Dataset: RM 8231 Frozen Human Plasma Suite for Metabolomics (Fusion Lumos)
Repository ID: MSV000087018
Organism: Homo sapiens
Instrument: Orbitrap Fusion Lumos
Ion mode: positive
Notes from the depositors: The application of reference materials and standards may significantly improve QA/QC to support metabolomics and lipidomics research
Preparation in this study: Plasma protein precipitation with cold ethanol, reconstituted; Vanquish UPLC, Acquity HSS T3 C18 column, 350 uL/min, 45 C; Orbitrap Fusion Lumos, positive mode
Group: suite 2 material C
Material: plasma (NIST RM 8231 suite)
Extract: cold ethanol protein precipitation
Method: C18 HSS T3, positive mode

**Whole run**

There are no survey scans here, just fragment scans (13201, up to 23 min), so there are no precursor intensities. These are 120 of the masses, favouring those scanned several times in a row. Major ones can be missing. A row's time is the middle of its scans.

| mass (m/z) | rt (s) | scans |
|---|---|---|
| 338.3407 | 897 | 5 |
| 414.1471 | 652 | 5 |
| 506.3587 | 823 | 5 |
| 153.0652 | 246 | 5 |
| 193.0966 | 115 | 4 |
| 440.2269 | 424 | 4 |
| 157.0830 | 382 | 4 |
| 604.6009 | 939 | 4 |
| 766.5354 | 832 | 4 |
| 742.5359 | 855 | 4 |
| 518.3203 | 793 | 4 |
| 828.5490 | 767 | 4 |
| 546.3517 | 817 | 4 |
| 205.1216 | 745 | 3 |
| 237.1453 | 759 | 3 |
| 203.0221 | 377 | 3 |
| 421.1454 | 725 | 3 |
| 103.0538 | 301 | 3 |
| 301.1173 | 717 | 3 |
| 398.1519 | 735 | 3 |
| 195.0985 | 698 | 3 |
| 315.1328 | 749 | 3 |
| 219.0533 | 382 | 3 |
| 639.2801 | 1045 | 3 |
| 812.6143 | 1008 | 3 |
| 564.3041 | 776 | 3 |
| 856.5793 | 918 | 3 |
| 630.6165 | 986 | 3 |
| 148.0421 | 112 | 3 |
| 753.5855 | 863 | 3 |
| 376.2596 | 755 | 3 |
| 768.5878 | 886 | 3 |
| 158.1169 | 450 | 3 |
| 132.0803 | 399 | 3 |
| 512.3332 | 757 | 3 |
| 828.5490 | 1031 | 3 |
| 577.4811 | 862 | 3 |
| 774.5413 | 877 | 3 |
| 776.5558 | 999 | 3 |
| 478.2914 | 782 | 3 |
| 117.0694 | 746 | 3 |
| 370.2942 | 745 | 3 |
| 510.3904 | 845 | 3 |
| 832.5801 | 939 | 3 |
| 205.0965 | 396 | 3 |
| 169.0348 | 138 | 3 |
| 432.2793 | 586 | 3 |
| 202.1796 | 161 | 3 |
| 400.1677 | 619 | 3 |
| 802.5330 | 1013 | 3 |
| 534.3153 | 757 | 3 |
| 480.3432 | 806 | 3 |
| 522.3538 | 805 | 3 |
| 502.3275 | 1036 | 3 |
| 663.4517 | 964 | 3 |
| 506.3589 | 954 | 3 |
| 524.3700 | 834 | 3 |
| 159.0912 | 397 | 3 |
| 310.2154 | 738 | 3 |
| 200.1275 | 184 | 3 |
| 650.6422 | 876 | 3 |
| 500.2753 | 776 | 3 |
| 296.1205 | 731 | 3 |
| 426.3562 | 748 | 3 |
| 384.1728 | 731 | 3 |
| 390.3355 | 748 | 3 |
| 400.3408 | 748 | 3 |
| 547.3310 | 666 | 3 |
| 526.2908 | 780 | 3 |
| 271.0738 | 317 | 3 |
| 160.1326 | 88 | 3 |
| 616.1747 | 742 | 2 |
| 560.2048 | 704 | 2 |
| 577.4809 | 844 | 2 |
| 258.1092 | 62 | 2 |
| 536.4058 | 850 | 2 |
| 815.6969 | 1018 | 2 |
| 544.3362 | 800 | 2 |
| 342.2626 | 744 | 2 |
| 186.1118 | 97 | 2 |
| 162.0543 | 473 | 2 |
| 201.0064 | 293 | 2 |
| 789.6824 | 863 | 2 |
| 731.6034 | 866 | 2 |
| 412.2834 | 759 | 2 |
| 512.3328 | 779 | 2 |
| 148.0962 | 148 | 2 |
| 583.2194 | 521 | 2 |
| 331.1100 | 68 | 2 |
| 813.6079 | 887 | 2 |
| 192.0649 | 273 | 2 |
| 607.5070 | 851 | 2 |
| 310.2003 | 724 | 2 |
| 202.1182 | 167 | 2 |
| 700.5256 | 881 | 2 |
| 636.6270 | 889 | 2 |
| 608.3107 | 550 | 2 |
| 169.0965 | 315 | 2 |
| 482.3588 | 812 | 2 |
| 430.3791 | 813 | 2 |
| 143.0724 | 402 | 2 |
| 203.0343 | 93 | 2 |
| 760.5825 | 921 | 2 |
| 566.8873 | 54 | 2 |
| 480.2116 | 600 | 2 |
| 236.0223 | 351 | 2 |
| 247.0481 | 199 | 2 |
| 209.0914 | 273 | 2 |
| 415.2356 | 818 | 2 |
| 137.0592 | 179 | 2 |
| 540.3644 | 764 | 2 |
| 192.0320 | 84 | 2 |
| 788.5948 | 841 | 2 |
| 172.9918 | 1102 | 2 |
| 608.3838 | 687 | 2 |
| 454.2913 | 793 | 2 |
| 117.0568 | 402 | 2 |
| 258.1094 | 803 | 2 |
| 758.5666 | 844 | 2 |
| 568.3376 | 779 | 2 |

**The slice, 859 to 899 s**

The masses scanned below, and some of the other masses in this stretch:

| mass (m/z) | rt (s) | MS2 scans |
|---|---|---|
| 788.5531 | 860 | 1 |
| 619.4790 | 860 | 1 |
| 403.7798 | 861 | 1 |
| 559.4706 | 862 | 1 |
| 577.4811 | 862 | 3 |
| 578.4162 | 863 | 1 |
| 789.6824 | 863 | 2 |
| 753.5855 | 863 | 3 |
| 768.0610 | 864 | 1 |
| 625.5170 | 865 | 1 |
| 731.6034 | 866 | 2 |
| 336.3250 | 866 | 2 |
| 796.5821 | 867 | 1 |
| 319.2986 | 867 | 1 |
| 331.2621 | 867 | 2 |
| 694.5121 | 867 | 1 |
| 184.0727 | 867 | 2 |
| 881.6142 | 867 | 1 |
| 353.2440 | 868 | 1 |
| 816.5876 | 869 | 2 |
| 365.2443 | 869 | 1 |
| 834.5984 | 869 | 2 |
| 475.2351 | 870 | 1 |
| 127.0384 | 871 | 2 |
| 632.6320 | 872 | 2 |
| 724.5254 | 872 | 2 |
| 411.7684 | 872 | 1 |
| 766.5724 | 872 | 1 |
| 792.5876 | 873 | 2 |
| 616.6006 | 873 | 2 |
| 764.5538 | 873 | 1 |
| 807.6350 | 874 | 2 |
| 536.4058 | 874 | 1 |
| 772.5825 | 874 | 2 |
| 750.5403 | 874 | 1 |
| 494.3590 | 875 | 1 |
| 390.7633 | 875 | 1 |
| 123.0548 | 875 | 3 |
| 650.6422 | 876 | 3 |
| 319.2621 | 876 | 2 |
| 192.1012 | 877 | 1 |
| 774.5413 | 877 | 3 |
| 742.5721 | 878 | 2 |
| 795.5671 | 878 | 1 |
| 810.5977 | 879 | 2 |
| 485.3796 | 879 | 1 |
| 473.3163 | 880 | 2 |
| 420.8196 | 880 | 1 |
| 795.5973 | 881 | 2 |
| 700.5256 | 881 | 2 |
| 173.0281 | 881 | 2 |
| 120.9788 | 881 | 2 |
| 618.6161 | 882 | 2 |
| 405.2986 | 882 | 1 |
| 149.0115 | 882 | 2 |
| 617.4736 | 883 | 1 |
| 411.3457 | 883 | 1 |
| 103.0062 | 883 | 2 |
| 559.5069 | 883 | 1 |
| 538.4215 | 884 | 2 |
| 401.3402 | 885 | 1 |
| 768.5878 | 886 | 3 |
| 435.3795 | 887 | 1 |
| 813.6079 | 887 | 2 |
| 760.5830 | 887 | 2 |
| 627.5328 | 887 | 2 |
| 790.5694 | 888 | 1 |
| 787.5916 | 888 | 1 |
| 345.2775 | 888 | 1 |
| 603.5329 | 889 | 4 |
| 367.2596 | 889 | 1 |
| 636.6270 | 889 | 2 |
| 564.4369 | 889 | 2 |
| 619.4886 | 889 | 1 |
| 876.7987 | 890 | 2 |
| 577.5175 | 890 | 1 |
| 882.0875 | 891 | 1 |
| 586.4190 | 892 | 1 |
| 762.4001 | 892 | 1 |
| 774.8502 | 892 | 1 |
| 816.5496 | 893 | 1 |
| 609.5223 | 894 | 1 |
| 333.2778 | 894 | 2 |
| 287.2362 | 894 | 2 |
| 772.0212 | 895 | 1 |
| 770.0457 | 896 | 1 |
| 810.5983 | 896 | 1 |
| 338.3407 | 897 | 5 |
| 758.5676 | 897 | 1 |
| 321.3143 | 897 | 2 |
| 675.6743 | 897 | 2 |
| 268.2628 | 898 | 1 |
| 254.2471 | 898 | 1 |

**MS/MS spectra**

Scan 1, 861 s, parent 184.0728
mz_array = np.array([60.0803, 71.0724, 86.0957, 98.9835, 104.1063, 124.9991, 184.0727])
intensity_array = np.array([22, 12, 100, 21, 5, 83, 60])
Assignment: Composition C5H15NO4P+; not identified further.
Peak assignments:
  184.0727 = C5H15NO4P+ precursor
  124.9991 = C2H6O4P+ (C3H9N lost)
  104.1063 = C5H14NO+ (HPO3 lost)
  98.9835 = H4O4P+ (C5H11N lost)
  86.0957 = C5H12N+ (H3PO4 lost)
  60.0803 = C3H10N+

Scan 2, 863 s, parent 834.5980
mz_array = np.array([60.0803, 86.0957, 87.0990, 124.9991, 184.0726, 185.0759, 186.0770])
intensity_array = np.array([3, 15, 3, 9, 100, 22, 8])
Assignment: [M+H]+ of PC 40:6, C48H84NO8P (rule-based lipid annotation).
Peak assignments:
  184.0726 = C5H15NO4P+
  124.9991 = C2H6O4P+
  86.0957 = C5H12N+

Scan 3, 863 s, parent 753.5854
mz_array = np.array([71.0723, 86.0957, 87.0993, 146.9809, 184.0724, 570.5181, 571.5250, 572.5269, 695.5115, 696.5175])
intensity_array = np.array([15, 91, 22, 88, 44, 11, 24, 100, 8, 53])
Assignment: Lipid SM 36:1;O2 (C41H83N2O6P, [M+Na]+); chains and positions are not fixed.
Peak assignments:
  570.5181 = C36H69NNaO2+
  146.9809 = C2H5NaO4P+
  86.0957 = C5H12N+

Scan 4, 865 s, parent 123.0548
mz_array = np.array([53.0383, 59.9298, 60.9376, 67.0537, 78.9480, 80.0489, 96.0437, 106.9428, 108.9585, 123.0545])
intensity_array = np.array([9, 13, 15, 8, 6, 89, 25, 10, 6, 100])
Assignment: Best structure, with high confidence: Nicotinamide, NC(=O)c1cccnc1 (C6H6N2O, [M+H]+). Class: Pyridines and derivatives.
Possible structures for C6H6N2O [M+H]+ (probability):
  Nicotinamide, NC(=O)c1cccnc1, p=0.97
  none of these, p=0.03
Peak assignments:
  123.0545 = C6H7N2O+ precursor
  96.0437 = C5H6NO+ (HCN lost)
  80.0489 = C5H6N+ (HNCO lost)
  67.0537 = C5H7+ (CN2O lost)
  53.0383 = C4H5+ (C2H2N2O lost)

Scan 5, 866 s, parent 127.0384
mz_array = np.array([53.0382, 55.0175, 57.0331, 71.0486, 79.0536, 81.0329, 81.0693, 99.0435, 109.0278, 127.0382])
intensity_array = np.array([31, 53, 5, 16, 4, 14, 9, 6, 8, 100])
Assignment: Composition C6H7O3+; not identified further.
Peak assignments:
  127.0382 = C6H7O3+ precursor
  109.0278 = C6H5O2+ (H2O lost)
  99.0435 = C5H7O2+ (CO lost)
  81.0329 = C5H5O+ (CH2O2 lost)
  71.0486 = C4H7O+ (C2O2 lost)
  57.0331 = C3H5O+ (C3H2O2 lost)
  55.0175 = C3H3O+ (C3H4O2 lost)
  53.0382 = C4H5+ (C2H2O3 lost)

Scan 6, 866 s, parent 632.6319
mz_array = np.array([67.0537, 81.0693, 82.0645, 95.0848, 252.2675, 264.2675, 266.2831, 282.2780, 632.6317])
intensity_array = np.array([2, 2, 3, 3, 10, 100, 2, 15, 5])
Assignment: Composition C42H82NO2+; not identified further. Class: Sphingolipids.
Peak assignments:
  632.6317 = C42H82NO2+ precursor
  282.2780 = C18H36NO+
  264.2675 = C18H34N+
  252.2675 = C17H34N+

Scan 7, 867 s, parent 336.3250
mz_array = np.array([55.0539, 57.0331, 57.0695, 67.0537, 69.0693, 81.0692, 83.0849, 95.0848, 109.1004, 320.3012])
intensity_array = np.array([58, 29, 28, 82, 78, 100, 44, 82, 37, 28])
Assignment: Composition C22H42NO+; not identified further.
Peak assignments:
  109.1004 = C8H13+
  95.0848 = C7H11+
  83.0849 = C6H11+
  81.0692 = C6H9+
  69.0693 = C5H9+
  67.0537 = C5H7+
  57.0695 = C4H9+
  57.0331 = C3H5O+
  55.0539 = C4H7+

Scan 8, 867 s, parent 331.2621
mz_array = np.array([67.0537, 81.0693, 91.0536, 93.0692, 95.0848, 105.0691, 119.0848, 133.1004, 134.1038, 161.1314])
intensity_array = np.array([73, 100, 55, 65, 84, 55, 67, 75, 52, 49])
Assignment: Ion C22H35O2+, likely [M+H]+ of C22H34O2; structure open.
Peak assignments:
  161.1314 = C12H17+
  133.1004 = C10H13+
  119.0848 = C9H11+
  105.0691 = C8H9+
  95.0848 = C7H11+
  93.0692 = C7H9+
  91.0536 = C7H7+
  81.0693 = C6H9+
  67.0537 = C5H7+

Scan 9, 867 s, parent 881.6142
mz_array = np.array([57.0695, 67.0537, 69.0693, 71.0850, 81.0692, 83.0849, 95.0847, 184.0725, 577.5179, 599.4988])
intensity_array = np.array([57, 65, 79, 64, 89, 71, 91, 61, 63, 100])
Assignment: Fragments with one fitting formula: 95.0847 C7H11+, 83.0849 C6H11+, 81.0692 C6H9+, 71.0850 C5H11+, 69.0693 C5H9+, 67.0537 C5H7+, 57.0695 C4H9+.

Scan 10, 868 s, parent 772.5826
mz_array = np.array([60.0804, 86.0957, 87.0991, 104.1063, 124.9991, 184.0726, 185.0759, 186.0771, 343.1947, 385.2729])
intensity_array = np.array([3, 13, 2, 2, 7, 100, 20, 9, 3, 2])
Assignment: Composition C43H83NO8P+; not identified further.
Peak assignments:
  184.0726 = C5H15NO4P+
  124.9991 = C2H6O4P+
  86.0957 = C5H12N+

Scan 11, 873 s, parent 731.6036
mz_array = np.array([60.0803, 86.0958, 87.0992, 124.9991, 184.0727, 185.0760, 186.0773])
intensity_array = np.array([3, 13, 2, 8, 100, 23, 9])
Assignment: Appears at about the same time as scan 3, and together they fit one molecule, C41H83N2O6P, as [M+Na]+ there and [M+H]+ here. Level 3: SM 36:1;O2 | C41H83N2O6P | [M+H]+.
Peak assignments:
  184.0727 = C5H15NO4P+
  124.9991 = C2H6O4P+
  86.0958 = C5H12N+

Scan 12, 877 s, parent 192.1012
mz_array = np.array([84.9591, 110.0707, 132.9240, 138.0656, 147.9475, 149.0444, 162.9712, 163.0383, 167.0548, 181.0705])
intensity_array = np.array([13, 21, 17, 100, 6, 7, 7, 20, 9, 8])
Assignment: Best ion formula, uncertain: C11H14NO2+. The call may need more than this one scan.

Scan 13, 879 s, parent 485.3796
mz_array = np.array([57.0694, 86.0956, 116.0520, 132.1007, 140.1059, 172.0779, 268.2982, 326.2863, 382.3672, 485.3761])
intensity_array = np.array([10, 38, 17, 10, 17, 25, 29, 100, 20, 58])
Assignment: Fragments with one fitting formula: 140.1059 C8H14NO+, 132.1007 C6H14NO2+, 86.0956 C5H12N+, 57.0694 C4H9+.

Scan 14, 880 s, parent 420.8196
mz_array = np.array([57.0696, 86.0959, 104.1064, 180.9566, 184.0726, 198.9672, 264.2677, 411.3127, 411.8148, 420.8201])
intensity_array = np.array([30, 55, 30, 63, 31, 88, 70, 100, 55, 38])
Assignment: Fragments with one fitting formula: 104.1064 C5H14NO+, 86.0959 C5H12N+, 57.0696 C4H9+.

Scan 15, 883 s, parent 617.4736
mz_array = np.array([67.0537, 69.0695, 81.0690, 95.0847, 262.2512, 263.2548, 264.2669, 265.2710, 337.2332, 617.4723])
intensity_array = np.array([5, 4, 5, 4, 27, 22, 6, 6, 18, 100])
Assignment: Best ion formula, uncertain: C36H66NaO6+. This scan alone may not settle the call.

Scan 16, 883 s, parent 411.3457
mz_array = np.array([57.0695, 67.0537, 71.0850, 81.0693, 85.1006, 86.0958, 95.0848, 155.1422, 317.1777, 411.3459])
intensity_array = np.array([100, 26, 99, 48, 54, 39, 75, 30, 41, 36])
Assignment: Fragments with one fitting formula: 155.1422 C10H19O+, 95.0848 C7H11+, 86.0958 C5H12N+, 85.1006 C6H13+, 81.0693 C6H9+, 71.0850 C5H11+, 67.0537 C5H7+, 57.0695 C4H9+.

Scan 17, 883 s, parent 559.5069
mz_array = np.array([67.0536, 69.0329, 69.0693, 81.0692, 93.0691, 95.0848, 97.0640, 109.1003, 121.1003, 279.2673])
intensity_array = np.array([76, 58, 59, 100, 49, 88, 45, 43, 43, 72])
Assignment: Best ion formula, uncertain: C37H67O3+.
Peak assignments:
  279.2673 = C19H35O+
  121.1003 = C9H13+
  109.1003 = C8H13+
  97.0640 = C6H9O+
  95.0848 = C7H11+
  93.0691 = C7H9+
  81.0692 = C6H9+
  69.0693 = C5H9+
  69.0329 = C4H5O+
  67.0536 = C5H7+

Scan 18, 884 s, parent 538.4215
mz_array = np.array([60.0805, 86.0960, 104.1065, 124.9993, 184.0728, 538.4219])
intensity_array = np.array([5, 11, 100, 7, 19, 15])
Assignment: Ion C28H61NO6P+, likely [M+H]+ of C28H60NO6P; structure open.
Peak assignments:
  538.4219 = C28H61NO6P+ precursor
  184.0728 = C5H15NO4P+
  124.9993 = C2H6O4P+
  104.1065 = C5H14NO+
  86.0960 = C5H12N+
  60.0805 = C3H10N+

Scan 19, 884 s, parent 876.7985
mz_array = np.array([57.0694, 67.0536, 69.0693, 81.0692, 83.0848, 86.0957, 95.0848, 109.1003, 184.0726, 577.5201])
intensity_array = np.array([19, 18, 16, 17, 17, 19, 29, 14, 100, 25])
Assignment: Fragments with one fitting formula: 109.1003 C8H13+, 95.0848 C7H11+, 86.0957 C5H12N+, 83.0848 C6H11+, 81.0692 C6H9+, 69.0693 C5H9+, 67.0536 C5H7+, 57.0694 C4H9+.

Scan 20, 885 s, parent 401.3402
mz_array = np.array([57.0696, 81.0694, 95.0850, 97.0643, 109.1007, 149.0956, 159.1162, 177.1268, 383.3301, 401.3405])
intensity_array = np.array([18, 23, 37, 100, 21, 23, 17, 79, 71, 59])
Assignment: [M+H]+ of C27H44O2; best candidate, uncertain: 7-alpha-hydroxy-4-cholesten-3-one, CC(C)CCCC(C)C1CCC2C3C(O)CC4=CC(=O)CCC4(C)C3CCC12C. Class: Steroids and steroid derivatives.
Possible structures for C27H44O2 [M+H]+ (probability):
  7-alpha-hydroxy-4-cholesten-3-one, CC(C)CCCC(C)C1CCC2C3C(O)CC4=CC(=O)CCC4(C)C3CCC12C, p=0.53
  CC(C)CCCC(C)C1CC(O)C2C3CC=C4CC(=O)CCC4(C)C3CCC12C, p=0.08
  CC(C)CCCC(C)C1CCC2C3CC(O)C4=CC(=O)CCC4(C)C3CCC12C, p=0.06
  CC(C)CCCC(C)C1CCC2C3CCC4=CC(=O)CCC4(C)C3C(O)CC12C, p=0.05
  CC(C)CCCC(C)C1CCC2C3CCC4=CC(=O)CC(O)C4(C)C3CCC12C, p=0.04
  none of these, p=0.24
Peak assignments:
  401.3405 = C27H45O2+ precursor
  177.1268 = C12H17O+
  159.1162 = C12H15+
  149.0956 = C10H13O+
  109.1007 = C8H13+
  97.0643 = C6H9O+
  95.0850 = C7H11+
  81.0694 = C6H9+
  57.0696 = C4H9+

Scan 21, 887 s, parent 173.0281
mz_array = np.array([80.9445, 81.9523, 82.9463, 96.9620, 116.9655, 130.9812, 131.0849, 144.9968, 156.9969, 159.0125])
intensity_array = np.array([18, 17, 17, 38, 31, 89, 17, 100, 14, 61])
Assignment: Likely inorganic or metal-containing ion. This scan alone may not settle the call.

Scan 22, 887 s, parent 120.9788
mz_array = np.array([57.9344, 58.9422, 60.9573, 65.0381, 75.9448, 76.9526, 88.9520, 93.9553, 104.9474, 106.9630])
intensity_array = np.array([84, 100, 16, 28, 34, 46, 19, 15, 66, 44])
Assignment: Likely inorganic or metal-containing ion.

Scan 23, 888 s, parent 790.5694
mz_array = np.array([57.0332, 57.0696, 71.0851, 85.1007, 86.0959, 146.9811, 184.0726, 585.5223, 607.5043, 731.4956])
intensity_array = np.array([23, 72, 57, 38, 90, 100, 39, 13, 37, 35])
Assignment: Tentatively the lipid PC O-36:4 (C44H82NO7P, [M+Na]+).
Peak assignments:
  731.4956 = C41H73NaO7P+ (C3H9N lost)
  607.5043 = C41H67O3+
  146.9811 = C2H5NaO4P+
  86.0959 = C5H12N+
  85.1007 = C6H13+
  71.0851 = C5H11+
  57.0696 = C4H9+
  57.0332 = C3H5O+

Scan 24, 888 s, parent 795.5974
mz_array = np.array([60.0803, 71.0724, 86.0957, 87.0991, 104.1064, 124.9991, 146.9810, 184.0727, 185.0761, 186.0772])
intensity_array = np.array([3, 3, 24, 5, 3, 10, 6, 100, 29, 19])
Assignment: Best ion formula, uncertain: C43H85N2NaO7P+. Another ion of the same compound would help confirm this.
Peak assignments:
  146.9810 = C2H5NaO4P+
  86.0957 = C5H12N+

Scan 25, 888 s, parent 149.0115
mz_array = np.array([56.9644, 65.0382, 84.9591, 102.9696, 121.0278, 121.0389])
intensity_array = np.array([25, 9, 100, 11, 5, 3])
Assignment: Probably not a sample metabolite as such: calcium adduct ion, CaC3H9O4+. This scan alone may not settle the call.

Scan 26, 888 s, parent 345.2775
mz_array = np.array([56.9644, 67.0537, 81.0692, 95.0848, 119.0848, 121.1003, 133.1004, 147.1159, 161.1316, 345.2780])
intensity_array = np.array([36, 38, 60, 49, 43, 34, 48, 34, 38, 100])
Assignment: Tentatively the lipid FA 22:4;O methyl ester (C23H38O3, [M+H-H2O]+).
Peak assignments:
  345.2780 = C23H37O2+ precursor
  161.1316 = C12H17+
  147.1159 = C11H15+
  133.1004 = C10H13+
  121.1003 = C9H13+
  119.0848 = C9H11+
  95.0848 = C7H11+
  81.0692 = C6H9+
  67.0537 = C5H7+

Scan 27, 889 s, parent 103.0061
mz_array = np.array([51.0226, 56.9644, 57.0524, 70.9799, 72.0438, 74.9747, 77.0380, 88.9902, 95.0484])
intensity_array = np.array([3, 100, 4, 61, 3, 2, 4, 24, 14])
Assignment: Probably not a sample metabolite as such: calcium adduct ion, CaC2H7O2+.

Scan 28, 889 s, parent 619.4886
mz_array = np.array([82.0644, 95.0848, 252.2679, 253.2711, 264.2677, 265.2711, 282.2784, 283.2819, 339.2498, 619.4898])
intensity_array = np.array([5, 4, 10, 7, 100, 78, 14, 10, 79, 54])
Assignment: Best ion formula, uncertain: C36H68NaO6+. This scan alone may not settle the call. Much of the strong signal is not assigned to this ion.

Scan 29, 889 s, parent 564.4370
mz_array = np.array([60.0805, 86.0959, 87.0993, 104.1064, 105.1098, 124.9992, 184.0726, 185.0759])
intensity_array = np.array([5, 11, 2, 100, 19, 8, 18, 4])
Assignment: Ion C30H63NO6P+, likely [M+H]+ of C30H62NO6P; structure open.
Peak assignments:
  184.0726 = C5H15NO4P+
  124.9992 = C2H6O4P+
  104.1064 = C5H14NO+
  86.0959 = C5H12N+
  60.0805 = C3H10N+

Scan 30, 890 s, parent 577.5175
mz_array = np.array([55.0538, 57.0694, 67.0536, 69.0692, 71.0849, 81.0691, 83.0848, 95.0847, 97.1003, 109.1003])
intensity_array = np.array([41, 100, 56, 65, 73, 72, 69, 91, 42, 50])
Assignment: Composition C37H69O4+; not identified further.
Peak assignments:
  109.1003 = C8H13+
  97.1003 = C7H13+
  95.0847 = C7H11+
  83.0848 = C6H11+
  81.0691 = C6H9+
  71.0849 = C5H11+
  69.0692 = C5H9+
  67.0536 = C5H7+
  57.0694 = C4H9+
  55.0538 = C4H7+

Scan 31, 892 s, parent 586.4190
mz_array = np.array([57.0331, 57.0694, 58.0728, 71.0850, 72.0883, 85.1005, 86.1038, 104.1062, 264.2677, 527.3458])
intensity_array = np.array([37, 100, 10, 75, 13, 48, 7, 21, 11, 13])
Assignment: Elutes with scan 29, and the two masses fit one molecule, C30H62NO6P, as [M+H]+ there and [M+Na]+ here. Tentatively the lipid LPC O-22:1 (C30H62NO6P, [M+Na]+). This scan alone may not settle the call.
Peak assignments:
  264.2677 = C18H34N+
  104.1062 = C5H14NO+
  85.1005 = C6H13+
  71.0850 = C5H11+
  57.0694 = C4H9+
  57.0331 = C3H5O+

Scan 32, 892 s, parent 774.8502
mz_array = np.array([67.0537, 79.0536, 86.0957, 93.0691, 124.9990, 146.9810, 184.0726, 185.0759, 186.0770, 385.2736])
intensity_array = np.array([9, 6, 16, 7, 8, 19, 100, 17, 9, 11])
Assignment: Fragments with one fitting formula: 93.0691 C7H9+, 86.0957 C5H12N+, 79.0536 C6H7+, 67.0537 C5H7+.

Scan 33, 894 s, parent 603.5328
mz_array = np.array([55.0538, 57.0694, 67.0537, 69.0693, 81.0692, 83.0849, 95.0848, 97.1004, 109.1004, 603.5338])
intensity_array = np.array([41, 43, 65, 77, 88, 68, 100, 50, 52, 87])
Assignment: Composition C39H71O4+; not identified further. Class: Glycerolipids.
Peak assignments:
  603.5338 = C39H71O4+ precursor
  109.1004 = C8H13+
  97.1004 = C7H13+
  95.0848 = C7H11+
  83.0849 = C6H11+
  81.0692 = C6H9+
  69.0693 = C5H9+
  67.0537 = C5H7+
  57.0694 = C4H9+
  55.0538 = C4H7+

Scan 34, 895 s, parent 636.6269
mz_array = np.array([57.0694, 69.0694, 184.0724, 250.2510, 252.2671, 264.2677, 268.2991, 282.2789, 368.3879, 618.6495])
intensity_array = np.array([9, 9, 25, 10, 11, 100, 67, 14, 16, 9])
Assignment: Cer 18:1;O2/23:0, C41H81NO3, [M+H]+; ceramide by its class-specific fragments.
Peak assignments:
  264.2677 = C18H34N+
  252.2671 = C17H34N+
  250.2510 = C17H32N+
  69.0694 = C5H9+
  57.0694 = C4H9+

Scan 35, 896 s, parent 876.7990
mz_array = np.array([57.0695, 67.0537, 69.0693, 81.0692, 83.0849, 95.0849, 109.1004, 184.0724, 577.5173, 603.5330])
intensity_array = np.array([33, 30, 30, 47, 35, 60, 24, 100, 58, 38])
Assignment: Precursor ion composition C55H106NO6+; no structure assigned.
Peak assignments:
  109.1004 = C8H13+
  95.0849 = C7H11+
  83.0849 = C6H11+
  81.0692 = C6H9+
  69.0693 = C5H9+
  67.0537 = C5H7+
  57.0695 = C4H9+

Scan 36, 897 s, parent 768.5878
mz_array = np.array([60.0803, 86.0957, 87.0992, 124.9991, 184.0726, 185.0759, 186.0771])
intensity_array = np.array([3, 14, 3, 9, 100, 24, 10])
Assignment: Comes out with scan 23, and together they fit one molecule, C44H82NO7P, as [M+Na]+ there and [M+H]+ here. Level 3: PC O-36:4 | C44H82NO7P | [M+H]+.
Peak assignments:
  184.0726 = C5H15NO4P+
  124.9991 = C2H6O4P+
  86.0957 = C5H12N+

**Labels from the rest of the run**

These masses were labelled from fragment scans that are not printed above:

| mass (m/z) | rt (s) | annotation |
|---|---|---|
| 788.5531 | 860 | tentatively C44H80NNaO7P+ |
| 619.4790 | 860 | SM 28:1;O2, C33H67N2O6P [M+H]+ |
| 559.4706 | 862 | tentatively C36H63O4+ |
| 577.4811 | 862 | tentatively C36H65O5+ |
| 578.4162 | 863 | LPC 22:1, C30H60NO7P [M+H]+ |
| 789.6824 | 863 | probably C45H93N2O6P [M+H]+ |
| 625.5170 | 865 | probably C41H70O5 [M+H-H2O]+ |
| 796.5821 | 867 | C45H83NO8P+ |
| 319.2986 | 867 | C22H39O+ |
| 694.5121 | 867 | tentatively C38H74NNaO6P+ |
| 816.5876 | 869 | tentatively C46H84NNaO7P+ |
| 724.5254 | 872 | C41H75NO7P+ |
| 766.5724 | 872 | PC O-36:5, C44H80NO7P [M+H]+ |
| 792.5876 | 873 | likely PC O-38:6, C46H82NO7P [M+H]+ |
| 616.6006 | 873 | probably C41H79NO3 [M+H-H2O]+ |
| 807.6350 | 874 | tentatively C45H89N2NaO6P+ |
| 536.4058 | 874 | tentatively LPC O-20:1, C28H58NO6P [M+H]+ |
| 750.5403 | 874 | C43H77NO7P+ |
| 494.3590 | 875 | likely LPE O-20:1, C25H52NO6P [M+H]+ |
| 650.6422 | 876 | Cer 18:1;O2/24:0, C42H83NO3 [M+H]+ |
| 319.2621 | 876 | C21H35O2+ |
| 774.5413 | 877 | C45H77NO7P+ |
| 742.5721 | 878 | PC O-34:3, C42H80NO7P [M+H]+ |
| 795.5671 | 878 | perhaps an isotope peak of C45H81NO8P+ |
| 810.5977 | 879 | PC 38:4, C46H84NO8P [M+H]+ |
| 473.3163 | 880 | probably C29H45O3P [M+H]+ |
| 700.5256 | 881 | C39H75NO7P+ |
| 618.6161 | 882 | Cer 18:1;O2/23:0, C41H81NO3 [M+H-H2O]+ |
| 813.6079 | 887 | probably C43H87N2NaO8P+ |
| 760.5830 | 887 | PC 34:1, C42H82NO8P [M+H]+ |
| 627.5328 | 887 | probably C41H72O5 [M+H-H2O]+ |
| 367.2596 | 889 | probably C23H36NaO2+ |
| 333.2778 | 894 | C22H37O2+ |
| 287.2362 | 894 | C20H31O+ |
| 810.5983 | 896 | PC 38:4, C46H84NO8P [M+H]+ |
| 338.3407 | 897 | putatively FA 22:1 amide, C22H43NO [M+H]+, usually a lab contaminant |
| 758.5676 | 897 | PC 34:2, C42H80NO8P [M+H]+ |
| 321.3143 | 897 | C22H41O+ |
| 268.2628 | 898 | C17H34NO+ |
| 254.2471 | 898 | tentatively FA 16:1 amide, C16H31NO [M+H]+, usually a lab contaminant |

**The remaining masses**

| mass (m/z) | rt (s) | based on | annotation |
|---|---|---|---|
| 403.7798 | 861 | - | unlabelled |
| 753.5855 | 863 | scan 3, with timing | probably [M+Na]+ of the molecule that gives 731.6034 (SM 36:1;O2) |
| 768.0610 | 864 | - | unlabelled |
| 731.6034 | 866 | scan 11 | SM 36:1;O2, C41H83N2O6P [M+H]+ |
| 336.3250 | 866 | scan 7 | C22H42NO+ |
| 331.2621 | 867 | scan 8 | probably C22H34O2 [M+H]+ |
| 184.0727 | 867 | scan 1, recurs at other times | C5H15NO4P+ (perhaps background, or a peak's tail) |
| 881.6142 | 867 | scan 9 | unlabelled |
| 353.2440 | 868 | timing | probably [M+Na]+ of the molecule that gives 331.2621 (C22H34O2) |
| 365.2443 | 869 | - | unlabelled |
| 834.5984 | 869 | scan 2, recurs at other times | PC 40:6, C48H84NO8P [M+H]+ (perhaps background, or a peak's tail) |
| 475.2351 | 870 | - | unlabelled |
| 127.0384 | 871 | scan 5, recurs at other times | C6H7O3+ (perhaps background, or a peak's tail) |
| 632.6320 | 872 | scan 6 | C42H82NO2+ |
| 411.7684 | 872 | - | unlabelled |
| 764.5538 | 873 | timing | probably [M+Na]+ of the molecule that gives 742.5721 (PC O-34:3) |
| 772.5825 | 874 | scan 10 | C43H83NO8P+ |
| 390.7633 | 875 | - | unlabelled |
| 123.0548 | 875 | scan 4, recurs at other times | Nicotinamide, C6H6N2O [M+H]+ (perhaps background, or a peak's tail) |
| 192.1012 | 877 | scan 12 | tentatively C11H14NO2+ |
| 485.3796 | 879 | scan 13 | unlabelled |
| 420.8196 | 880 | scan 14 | unlabelled |
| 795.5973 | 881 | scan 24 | tentatively C43H85N2NaO7P+ |
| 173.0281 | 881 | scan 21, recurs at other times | probably an inorganic or metal-containing ion (perhaps background, or a peak's tail) |
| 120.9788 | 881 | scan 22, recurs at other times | probably an inorganic or metal-containing ion (perhaps background, or a peak's tail) |
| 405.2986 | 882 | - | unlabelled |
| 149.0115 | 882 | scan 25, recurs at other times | probably a calcium adduct ion (perhaps background, or a peak's tail) |
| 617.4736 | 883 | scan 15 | tentatively C36H66NaO6+ |
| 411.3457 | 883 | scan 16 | unlabelled |
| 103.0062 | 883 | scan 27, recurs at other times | probably a calcium adduct ion (perhaps background, or a peak's tail) |
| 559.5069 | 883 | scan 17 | tentatively C37H67O3+ |
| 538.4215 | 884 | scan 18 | probably C28H60NO6P [M+H]+ |
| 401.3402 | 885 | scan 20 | tentatively 7-alpha-hydroxy-4-cholesten-3-one, C27H44O2 [M+H]+ |
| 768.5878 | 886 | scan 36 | PC O-36:4, C44H82NO7P [M+H]+ |
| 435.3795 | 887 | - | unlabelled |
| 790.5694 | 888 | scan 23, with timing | probably [M+Na]+ of the molecule that gives 768.5878 (PC O-36:4) |
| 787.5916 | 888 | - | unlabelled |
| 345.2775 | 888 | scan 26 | tentatively FA 22:4;O methyl ester, C23H38O3 [M+H-H2O]+ |
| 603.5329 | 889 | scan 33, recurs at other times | C39H71O4+ (perhaps background, or a peak's tail) |
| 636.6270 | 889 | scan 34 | Cer 18:1;O2/23:0, C41H81NO3 [M+H]+ |
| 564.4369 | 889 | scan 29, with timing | probably [M+H]+ of the molecule that gives 586.4190 (tentatively LPC O-22:1) |
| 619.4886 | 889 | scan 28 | tentatively C36H68NaO6+ (the spectrum may be mixed) |
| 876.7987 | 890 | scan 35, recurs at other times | C55H106NO6+ (perhaps background, or a peak's tail) |
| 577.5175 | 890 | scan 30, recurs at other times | C37H69O4+ (perhaps background, or a peak's tail) |
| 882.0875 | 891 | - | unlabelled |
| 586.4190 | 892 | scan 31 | tentatively LPC O-22:1, C30H62NO6P [M+Na]+ |
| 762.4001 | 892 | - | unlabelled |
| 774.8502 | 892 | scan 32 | unlabelled |
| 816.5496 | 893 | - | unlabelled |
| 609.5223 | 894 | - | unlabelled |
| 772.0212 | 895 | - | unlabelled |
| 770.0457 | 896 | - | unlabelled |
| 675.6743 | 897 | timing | probably [2M+H]+ of the molecule that gives 338.3407 (putatively FA 22:1 amide), usually a lab contaminant |

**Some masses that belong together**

- At 866 s, 2 masses probably come from one molecule, SM 36:1;O2 (C41H83N2O6P): 731.6034 [M+H]+ and 753.5855 [M+Na]+.
- At 867 s, 2 masses probably come from one molecule, C22H34O2: 331.2621 [M+H]+ and 353.2440 [M+Na]+.
- At 878 s, 2 masses probably come from one molecule, PC O-34:3 (C42H80NO7P): 742.5721 [M+H]+ and 764.5538 [M+Na]+.
- At 886 s, 2 masses probably come from one molecule, PC O-36:4 (C44H82NO7P): 768.5878 [M+H]+ and 790.5694 [M+Na]+.
- At 892 s, 2 masses probably come from one molecule, tentatively LPC O-22:1 (C30H62NO6P): 586.4190 [M+Na]+ and 564.4369 [M+H]+.
- At 897 s, 2 masses probably come from one molecule, putatively FA 22:1 amide (C22H43NO), usually a lab contaminant: 338.3407 [M+H]+ and 675.6743 [2M+H]+.